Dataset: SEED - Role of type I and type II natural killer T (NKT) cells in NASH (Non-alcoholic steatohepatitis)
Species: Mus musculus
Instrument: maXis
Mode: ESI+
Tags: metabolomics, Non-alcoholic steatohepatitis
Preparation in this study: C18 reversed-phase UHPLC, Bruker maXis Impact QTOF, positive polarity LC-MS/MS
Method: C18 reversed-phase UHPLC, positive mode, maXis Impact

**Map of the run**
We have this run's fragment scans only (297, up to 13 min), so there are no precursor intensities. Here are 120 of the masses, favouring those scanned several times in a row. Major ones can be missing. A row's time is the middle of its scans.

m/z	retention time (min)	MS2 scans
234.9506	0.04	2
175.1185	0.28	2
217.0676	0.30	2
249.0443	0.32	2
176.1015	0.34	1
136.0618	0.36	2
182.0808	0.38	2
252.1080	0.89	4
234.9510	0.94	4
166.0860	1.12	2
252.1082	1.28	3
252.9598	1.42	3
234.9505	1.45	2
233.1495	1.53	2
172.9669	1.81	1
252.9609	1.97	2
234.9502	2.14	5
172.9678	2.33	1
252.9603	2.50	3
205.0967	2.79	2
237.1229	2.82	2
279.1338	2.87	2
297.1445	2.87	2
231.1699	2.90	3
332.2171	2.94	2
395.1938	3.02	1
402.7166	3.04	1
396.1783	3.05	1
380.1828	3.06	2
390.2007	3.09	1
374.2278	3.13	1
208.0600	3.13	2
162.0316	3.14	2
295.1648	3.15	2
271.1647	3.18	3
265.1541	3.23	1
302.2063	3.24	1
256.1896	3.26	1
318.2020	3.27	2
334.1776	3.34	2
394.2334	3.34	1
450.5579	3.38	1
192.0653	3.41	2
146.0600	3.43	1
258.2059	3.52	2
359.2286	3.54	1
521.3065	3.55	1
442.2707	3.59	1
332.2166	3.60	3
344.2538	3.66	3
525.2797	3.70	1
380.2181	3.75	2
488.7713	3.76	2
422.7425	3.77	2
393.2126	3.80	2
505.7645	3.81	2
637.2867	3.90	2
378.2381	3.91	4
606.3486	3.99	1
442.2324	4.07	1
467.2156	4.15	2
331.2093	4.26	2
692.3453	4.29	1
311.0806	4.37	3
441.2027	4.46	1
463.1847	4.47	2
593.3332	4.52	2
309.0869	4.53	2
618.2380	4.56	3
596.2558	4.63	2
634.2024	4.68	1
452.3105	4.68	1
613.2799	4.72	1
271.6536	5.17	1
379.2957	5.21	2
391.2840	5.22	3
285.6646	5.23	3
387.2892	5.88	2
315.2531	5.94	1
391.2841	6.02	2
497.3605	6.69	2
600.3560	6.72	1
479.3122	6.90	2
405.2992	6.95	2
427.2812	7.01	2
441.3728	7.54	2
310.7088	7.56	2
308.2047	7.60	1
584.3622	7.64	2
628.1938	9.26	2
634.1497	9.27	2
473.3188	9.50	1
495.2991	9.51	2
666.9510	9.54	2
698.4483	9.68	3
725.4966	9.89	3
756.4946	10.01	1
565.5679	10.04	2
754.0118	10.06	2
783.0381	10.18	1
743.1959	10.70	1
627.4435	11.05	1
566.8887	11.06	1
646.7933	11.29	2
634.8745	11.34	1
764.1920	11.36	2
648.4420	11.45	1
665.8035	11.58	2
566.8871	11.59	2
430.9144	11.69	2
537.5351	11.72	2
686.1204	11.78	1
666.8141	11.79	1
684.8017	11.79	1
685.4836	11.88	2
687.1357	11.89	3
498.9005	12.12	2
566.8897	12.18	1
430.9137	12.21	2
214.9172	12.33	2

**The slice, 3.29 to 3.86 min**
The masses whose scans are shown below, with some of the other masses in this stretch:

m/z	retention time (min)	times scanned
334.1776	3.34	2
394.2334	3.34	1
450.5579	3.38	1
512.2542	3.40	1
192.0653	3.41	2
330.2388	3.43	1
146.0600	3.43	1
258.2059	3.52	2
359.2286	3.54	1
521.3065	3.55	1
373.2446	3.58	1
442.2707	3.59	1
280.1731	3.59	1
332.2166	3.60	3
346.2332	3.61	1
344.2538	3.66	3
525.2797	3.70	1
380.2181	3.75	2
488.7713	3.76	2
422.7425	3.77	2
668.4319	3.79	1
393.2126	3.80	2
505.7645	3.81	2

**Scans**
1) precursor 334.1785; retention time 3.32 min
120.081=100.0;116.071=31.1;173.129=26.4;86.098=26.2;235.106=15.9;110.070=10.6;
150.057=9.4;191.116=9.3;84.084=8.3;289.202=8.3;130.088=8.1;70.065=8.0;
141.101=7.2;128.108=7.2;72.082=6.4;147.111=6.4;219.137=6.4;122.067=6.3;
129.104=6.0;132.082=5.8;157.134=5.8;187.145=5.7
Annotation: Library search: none. Formula: undetermined. Low-mass fragments fit 157.134 C8H17N2O+, 120.081 C8H10N+, 116.071 C5H10NO2+, 70.065 C4H8N+. Commonly read as 120.081 (phenylalanine immonium), though other structures fit.

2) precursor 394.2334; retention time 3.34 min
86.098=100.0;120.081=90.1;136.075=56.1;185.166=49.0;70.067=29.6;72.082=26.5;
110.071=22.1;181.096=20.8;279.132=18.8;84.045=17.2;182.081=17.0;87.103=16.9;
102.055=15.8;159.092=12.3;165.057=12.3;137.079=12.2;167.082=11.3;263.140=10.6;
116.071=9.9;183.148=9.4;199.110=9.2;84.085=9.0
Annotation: The ion is C20H32N3O5+.
Peaks: 102.055 C4H8NO2+; 110.071 C5H8N3+; 116.071 C5H10NO2+; 120.081 C8H10N+; 136.075 C8H10NO+; 159.092 C10H11N2+; 165.057 C12H7N+•; 167.082 C8H11N2O2+; 181.096 C9H13N2O2+; 182.081 C9H12NO3+; 183.148 C10H19N2O+; 185.166 C10H21N2O+

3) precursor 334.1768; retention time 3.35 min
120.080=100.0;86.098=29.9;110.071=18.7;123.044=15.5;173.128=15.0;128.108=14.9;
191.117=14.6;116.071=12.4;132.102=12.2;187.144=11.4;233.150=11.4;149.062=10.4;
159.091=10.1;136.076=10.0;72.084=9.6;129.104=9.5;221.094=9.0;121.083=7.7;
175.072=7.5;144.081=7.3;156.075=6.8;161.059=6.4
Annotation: Best ion formula, uncertain: C17H24N3O4+. This scan alone may not settle the call.
Peaks: 110.071 C5H8N3+; 116.071 C5H10NO2+; 120.080 C8H10N+; 123.044 C7H7O2+; 128.108 C7H14NO+; 132.102 C6H14NO2+; 136.076 C8H10NO+; 144.081 C10H10N+; 159.091 C10H11N2+; 161.059 C10H9O2+; 173.128 C8H17N2O2+; 187.144 C9H19N2O2+; 191.117 C11H15N2O+

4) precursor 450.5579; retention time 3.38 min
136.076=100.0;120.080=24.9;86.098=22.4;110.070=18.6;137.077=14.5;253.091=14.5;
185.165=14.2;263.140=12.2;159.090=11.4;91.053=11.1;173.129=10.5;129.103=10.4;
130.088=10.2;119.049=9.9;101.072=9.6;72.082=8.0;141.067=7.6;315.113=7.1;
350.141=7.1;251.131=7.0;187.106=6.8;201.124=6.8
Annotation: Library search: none. Formula: undetermined. Low-mass fragments fit 136.076 C8H10NO+, 129.103 C6H13N2O+, 120.080 C8H10N+. Commonly read as 136.076 (tyrosine immonium), 120.080 (phenylalanine immonium), though other structures fit.

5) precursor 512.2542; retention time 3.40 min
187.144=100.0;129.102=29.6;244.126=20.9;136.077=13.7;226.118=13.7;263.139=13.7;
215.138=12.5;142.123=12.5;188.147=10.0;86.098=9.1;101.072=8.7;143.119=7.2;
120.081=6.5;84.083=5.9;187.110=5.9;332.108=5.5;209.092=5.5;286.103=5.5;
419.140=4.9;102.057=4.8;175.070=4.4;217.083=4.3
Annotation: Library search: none. Formula: undetermined. Low-mass fragments fit 142.123 C8H16NO+, 129.102 C6H13N2O+.

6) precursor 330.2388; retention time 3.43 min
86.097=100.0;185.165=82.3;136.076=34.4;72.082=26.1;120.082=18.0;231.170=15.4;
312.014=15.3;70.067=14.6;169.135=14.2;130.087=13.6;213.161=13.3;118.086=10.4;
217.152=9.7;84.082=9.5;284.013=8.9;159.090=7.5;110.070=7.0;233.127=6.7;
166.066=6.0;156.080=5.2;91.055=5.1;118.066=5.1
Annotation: Likely formula C16H31N3O4 ([M+H]+, ion C16H32N3O4+). This scan alone may not settle the call.
Peaks: 84.082 C5H10N+; 86.097 C5H12N+; 118.066 C8H8N+; 118.086 C5H12NO2+; 136.076 C8H10NO+; 185.165 C10H21N2O+; 231.170 C11H23N2O3+

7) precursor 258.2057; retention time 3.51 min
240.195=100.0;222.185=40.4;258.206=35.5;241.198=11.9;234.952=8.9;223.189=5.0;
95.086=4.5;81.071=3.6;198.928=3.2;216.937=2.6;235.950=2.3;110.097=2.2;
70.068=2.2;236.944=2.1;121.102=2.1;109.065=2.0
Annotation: Likely formula C14H27NO3 ([M+H]+, ion C14H28NO3+). This scan alone may not settle the call.
Peaks: 95.086 C7H11+; 222.185 C14H24NO+; 240.195 C14H26NO2+; 258.206 precursor

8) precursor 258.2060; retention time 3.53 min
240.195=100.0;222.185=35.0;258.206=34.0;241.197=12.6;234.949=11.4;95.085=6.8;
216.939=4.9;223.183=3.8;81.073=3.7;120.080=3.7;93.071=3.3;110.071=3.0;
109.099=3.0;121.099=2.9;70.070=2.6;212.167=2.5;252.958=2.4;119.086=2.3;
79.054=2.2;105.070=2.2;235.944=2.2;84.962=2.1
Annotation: Likely formula C14H27NO3 ([M+H]+, ion C14H28NO3+). This scan alone may not settle the call.
Peaks: 95.085 C7H11+; 222.185 C14H24NO+; 240.195 C14H26NO2+; 258.206 precursor

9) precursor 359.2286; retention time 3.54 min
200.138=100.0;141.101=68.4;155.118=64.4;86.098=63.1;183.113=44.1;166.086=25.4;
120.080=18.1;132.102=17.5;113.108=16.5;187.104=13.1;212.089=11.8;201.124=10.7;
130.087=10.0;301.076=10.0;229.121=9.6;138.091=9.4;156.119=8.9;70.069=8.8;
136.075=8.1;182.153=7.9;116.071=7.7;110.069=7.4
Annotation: [M+H]+ of C16H30N4O5; a weak lead is Asn-Ile-Leu, CCC(C)C(NC(=O)C(N)CC(N)=O)C(=O)NC(CC(C)C)C(=O)O or something close to it.
Peaks: 116.071 C5H10NO2+; 120.080 C8H10N+; 130.087 C6H12NO2+; 132.102 C6H14NO2+; 138.091 C8H12NO+; 141.101 C7H13N2O+; 155.118 C8H15N2O+; 166.086 C9H12NO2+; 182.153 C11H20NO+; 183.113 C9H15N2O2+; 200.138 C9H18N3O2+

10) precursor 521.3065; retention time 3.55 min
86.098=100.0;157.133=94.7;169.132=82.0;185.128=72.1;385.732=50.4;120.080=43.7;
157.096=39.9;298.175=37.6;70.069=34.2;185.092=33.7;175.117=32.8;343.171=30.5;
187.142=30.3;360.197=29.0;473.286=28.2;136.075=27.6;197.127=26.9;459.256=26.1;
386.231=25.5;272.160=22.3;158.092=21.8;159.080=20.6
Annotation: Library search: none. Formula: undetermined. Low-mass fragments fit 158.092 C6H12N3O2+, 157.133 C8H17N2O+, 136.075 C8H10NO+, 120.080 C8H10N+. Commonly read as 136.075 (tyrosine immonium), 120.080 (phenylalanine immonium), though other structures fit.

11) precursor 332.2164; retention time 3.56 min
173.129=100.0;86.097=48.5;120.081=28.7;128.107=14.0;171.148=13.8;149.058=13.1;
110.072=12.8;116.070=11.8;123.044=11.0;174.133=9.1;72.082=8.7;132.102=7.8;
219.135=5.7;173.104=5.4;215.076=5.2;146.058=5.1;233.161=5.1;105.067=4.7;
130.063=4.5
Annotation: Likely formula C15H29N3O5 ([M+H]+, ion C15H30N3O5+). This scan alone may not settle the call.
Peaks: 86.097 C5H12N+; 110.072 C5H8N3+; 116.070 C5H10NO2+; 120.081 C8H10N+; 123.044 C7H7O2+; 128.107 C7H14NO+; 132.102 C6H14NO2+; 149.058 C7H7N3O+•; 171.148 C9H19N2O+; 173.129 C8H17N2O2+; 219.135 C9H19N2O4+

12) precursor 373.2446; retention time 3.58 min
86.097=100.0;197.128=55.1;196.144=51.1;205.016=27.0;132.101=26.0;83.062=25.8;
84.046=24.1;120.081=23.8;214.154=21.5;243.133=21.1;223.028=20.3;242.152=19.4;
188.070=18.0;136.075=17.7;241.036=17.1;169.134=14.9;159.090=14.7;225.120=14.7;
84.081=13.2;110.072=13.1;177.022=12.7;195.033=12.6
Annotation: Likely formula C17H32N4O5 ([M+H]+, ion C17H33N4O5+).
Peaks: 84.081 C5H10N+; 110.072 C5H8N3+; 120.081 C8H10N+; 132.101 C6H14NO2+; 136.075 C8H10NO+; 169.134 C9H17N2O+; 188.070 C11H10NO2+; 196.144 C10H18N3O+; 197.128 C10H17N2O2+; 214.154 C10H20N3O2+; 225.120 C6H17N4O5+; 242.152 C14H18N4+•; 243.133 C11H19N2O4+

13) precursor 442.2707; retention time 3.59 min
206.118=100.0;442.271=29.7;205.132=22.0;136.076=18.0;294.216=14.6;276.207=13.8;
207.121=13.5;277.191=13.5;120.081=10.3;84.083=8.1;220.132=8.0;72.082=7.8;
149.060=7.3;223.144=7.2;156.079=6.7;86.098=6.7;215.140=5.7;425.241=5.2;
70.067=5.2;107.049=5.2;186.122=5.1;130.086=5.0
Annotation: Likely formula C25H35N3O4 ([M+H]+, ion C25H36N3O4+).
Chance of each structure for C25H35N3O4 [M+H]+: NCCCCN(CCCNC(=O)CCc1ccc(O)cc1)C(=O)CCc1ccc(O)cc1 (in silico): 13%; O=C(CCc1ccc(O)cc1)NCCCCNCCCNC(=O)CCc1ccc(O)cc1 (in silico): 5%; other: 82%
Peaks: 107.049 C7H7O+; 120.081 C8H10N+; 130.086 C6H12NO2+; 136.076 C8H10NO+; 149.060 C9H9O2+; 206.118 C12H16NO2+; 215.140 C10H19N2O3+; 223.144 C12H19N2O2+; 276.207 C16H26N3O+; 277.191 C16H25N2O2+; 294.216 C16H28N3O2+; 425.241 C25H33N2O4+; 442.271 precursor

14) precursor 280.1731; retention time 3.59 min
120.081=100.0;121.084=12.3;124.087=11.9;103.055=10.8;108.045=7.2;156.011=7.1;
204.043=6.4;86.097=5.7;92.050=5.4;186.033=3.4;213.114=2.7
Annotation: Likely formula C15H22N2O3 ([M+H]+, ion C15H23N2O3+). What was isolated is the M+1 isotope of that ion.

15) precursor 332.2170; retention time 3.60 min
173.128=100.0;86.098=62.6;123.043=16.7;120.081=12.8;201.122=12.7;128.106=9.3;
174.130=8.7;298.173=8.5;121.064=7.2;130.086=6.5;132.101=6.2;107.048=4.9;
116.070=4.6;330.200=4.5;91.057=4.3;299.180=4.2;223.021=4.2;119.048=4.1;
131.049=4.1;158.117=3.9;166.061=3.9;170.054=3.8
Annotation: Best ion formula, uncertain: C15H30N3O5+.
Chance of each structure for C15H29N3O5 [M+H]+: Ser-Leu-Leu, CC(C)CC(NC(=O)C(CC(C)C)NC(=O)C(N)CO)C(=O)O: 15%; Ser-Ile-Ile, CCC(C)C(NC(=O)C(NC(=O)C(N)CO)C(C)CC)C(=O)O: 4%; Thr-Val-Leu, CC(C)CC(NC(=O)C(NC(=O)C(N)C(C)O)C(C)C)C(=O)O: 4%; Ser-Ile-Leu, CCC(C)C(NC(=O)C(N)CO)C(=O)NC(CC(C)C)C(=O)O: 4%; Ser-Leu-Ile, CCC(C)C(NC(=O)C(CC(C)C)NC(=O)C(N)CO)C(=O)O: 3%; other: 70%
Peaks: 107.048 C7H7O+; 116.070 C5H10NO2+; 120.081 C8H10N+; 121.064 C8H9O+; 123.043 C7H7O2+; 128.106 C7H14NO+; 130.086 C6H12NO2+; 131.049 C9H7O+; 132.101 C6H14NO2+; 173.128 C8H17N2O2+; 201.122 C9H17N2O3+

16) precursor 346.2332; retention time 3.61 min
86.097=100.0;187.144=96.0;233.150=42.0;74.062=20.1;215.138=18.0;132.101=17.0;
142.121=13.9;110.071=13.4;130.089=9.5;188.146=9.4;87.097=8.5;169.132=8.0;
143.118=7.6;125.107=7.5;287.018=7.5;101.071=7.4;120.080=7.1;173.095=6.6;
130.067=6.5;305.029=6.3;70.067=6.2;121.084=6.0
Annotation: The ion is C16H32N3O5+.
Peaks: 101.071 C4H9N2O+; 110.071 C5H8N3+; 120.080 C8H10N+; 125.107 C7H13N2+; 132.101 C6H14NO2+; 143.118 C7H15N2O+; 173.095 C12H13O+; 187.144 C9H19N2O2+; 215.138 C10H19N2O3+; 233.150 C10H21N2O4+

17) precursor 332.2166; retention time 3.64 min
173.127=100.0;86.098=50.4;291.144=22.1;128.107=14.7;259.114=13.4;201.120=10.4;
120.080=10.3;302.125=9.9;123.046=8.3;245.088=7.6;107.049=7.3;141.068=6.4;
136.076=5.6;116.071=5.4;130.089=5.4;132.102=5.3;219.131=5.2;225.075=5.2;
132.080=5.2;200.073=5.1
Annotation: Best ion formula, uncertain: C15H30N3O5+.
Chance of each structure for C15H29N3O5 [M+H]+: Ser-Leu-Leu, CC(C)CC(NC(=O)C(CC(C)C)NC(=O)C(N)CO)C(=O)O: 15%; Ser-Ile-Ile, CCC(C)C(NC(=O)C(NC(=O)C(N)CO)C(C)CC)C(=O)O: 4%; Thr-Val-Leu, CC(C)CC(NC(=O)C(NC(=O)C(N)C(C)O)C(C)C)C(=O)O: 4%; Ser-Ile-Leu, CCC(C)C(NC(=O)C(N)CO)C(=O)NC(CC(C)C)C(=O)O: 4%; Ser-Leu-Ile, CCC(C)C(NC(=O)C(CC(C)C)NC(=O)C(N)CO)C(=O)O: 3%; other: 70%
Peaks: 107.049 C7H7O+; 116.071 C5H10NO2+; 120.080 C8H10N+; 128.107 C7H14NO+; 132.102 C6H14NO2+; 136.076 C8H10NO+; 173.127 C8H17N2O2+

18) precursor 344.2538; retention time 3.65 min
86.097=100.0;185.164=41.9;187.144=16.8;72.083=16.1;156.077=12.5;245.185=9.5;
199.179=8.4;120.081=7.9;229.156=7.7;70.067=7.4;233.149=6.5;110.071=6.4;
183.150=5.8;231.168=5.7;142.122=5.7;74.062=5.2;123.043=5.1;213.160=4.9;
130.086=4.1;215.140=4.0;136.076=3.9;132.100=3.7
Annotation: Likely formula C17H33N3O4 ([M+H]+, ion C17H34N3O4+).
Chance of each structure for C17H33N3O4 [M+H]+: Val-Ile-Ile, CCC(C)C(NC(=O)C(NC(=O)C(N)C(C)C)C(C)CC)C(=O)O: 6%; Val-Ile-Leu, CCC(C)C(NC(=O)C(N)C(C)C)C(=O)NC(CC(C)C)C(=O)O: 4%; Val-Leu-Ile, CCC(C)C(NC(=O)C(CC(C)C)NC(=O)C(N)C(C)C)C(=O)O: 3%; other: 87%
Peaks: 86.097 C5H12N+; 110.071 C5H8N3+; 120.081 C8H10N+; 123.043 C7H7O2+; 130.086 C6H12NO2+; 142.122 C8H16NO+; 156.077 C6H10N3O2+; 185.164 C10H21N2O+; 187.144 C9H19N2O2+; 213.160 C11H21N2O2+; 233.149 C10H21N2O4+; 245.185 C12H25N2O3+

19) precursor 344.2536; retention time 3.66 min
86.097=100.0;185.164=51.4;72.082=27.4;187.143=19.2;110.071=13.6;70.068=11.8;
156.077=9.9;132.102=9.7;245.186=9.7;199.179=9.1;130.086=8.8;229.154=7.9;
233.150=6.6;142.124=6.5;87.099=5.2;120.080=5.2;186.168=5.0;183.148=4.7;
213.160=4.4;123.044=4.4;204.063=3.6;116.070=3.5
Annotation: The ion is C17H34N3O4+. This scan alone may not settle the call.

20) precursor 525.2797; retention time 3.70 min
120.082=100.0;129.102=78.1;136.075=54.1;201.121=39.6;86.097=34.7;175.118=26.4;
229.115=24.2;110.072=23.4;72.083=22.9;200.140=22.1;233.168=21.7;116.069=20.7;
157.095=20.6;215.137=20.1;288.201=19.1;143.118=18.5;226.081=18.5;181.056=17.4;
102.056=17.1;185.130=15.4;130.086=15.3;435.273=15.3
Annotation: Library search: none. Formula: undetermined. Low-mass fragments fit 143.118 C7H15N2O+, 136.075 C8H10NO+, 130.086 C6H12NO2+, 129.102 C6H13N2O+. Commonly read as 136.075 (tyrosine immonium), though other structures fit.

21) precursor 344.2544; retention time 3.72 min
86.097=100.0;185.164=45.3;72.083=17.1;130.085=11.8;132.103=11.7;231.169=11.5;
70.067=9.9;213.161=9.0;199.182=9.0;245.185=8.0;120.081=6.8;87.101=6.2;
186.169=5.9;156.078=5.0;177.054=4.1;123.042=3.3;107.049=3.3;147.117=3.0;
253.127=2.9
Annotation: Likely formula C17H33N3O4 ([M+H]+, ion C17H34N3O4+). This scan alone may not settle the call.
Peaks: 86.097 C5H12N+; 120.081 C8H10N+; 177.054 C10H9O3+; 185.164 C10H21N2O+

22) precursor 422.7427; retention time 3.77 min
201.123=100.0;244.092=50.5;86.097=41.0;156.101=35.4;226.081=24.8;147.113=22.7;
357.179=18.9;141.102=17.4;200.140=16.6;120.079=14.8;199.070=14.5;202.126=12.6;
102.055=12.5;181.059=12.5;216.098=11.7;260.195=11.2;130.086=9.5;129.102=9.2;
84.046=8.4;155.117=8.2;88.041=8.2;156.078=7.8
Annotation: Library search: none. Formula: undetermined. Low-mass fragments fit 147.113 C6H15N2O2+, 141.102 C7H13N2O+, 130.086 C6H12NO2+, 129.102 C6H13N2O+, 102.055 C4H8NO2+, 86.097 C5H12N+. Commonly read as 86.097 (leucine or isoleucine immonium), though other structures fit.

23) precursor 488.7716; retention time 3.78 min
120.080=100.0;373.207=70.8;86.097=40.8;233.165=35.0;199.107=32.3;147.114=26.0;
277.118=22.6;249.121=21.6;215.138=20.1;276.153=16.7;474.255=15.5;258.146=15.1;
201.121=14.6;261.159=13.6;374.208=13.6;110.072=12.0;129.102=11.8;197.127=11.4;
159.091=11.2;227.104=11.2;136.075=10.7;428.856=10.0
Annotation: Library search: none. Formula: undetermined. Low-mass fragments fit 159.091 C10H11N2+, 136.075 C8H10NO+, 120.080 C8H10N+. Commonly read as 120.080 (phenylalanine immonium), though other structures fit.

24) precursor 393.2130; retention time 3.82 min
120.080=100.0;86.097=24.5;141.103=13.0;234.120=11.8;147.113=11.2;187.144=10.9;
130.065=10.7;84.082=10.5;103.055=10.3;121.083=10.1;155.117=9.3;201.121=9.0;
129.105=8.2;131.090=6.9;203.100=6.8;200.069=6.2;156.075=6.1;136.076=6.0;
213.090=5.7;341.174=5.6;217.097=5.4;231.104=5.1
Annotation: [M+H]+ of C19H28N4O5; a weak lead is Leu-Asn-Phe, CC(C)CC(N)C(=O)NC(CC(N)=O)C(=O)NC(Cc1ccccc1)C(=O)O or something close to it.
Peaks: 84.082 C5H10N+; 86.097 C5H12N+; 120.080 C8H10N+; 130.065 C9H8N+; 136.076 C8H10NO+; 141.103 C7H13N2O+; 147.113 C6H15N2O2+; 155.117 C8H15N2O+; 187.144 C9H19N2O2+; 217.097 C12H13N2O2+

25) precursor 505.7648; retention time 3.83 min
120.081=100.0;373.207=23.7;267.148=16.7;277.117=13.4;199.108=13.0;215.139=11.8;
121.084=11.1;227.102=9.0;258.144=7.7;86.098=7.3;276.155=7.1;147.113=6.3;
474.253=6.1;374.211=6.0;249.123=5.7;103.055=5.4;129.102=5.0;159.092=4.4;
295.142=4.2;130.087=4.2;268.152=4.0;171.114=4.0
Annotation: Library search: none. Formula: undetermined. Low-mass fragments fit 147.113 C6H15N2O2+, 129.102 C6H13N2O+, 120.081 C8H10N+. Commonly read as 120.081 (phenylalanine immonium), though other structures fit.

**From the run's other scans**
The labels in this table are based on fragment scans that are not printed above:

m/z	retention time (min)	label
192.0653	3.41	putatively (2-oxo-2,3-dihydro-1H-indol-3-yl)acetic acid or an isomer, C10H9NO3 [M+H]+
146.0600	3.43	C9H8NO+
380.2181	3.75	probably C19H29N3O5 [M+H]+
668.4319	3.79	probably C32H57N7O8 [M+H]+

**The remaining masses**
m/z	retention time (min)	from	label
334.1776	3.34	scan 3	tentatively C17H24N3O4+
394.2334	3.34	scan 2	C20H32N3O5+
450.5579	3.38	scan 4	no label
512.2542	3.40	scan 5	no label
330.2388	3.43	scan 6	probably C16H31N3O4 [M+H]+
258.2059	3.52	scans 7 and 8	probably C14H27NO3 [M+H]+
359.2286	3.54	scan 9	tentatively Asn-Ile-Leu or an isomer, C16H30N4O5 [M+H]+
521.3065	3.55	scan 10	no label
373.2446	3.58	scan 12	probably C17H32N4O5 [M+H]+
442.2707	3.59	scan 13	probably C25H35N3O4 [M+H]+
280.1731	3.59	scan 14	perhaps an isotope peak of C15H23N2O3+
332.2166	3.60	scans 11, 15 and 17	probably C15H29N3O5 [M+H]+
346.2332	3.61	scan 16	C16H32N3O5+
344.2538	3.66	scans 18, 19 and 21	probably C17H33N3O4 [M+H]+
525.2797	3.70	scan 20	no label
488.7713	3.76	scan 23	no label
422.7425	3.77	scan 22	no label
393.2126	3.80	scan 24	tentatively Leu-Asn-Phe or an isomer, C19H28N4O5 [M+H]+
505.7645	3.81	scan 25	no label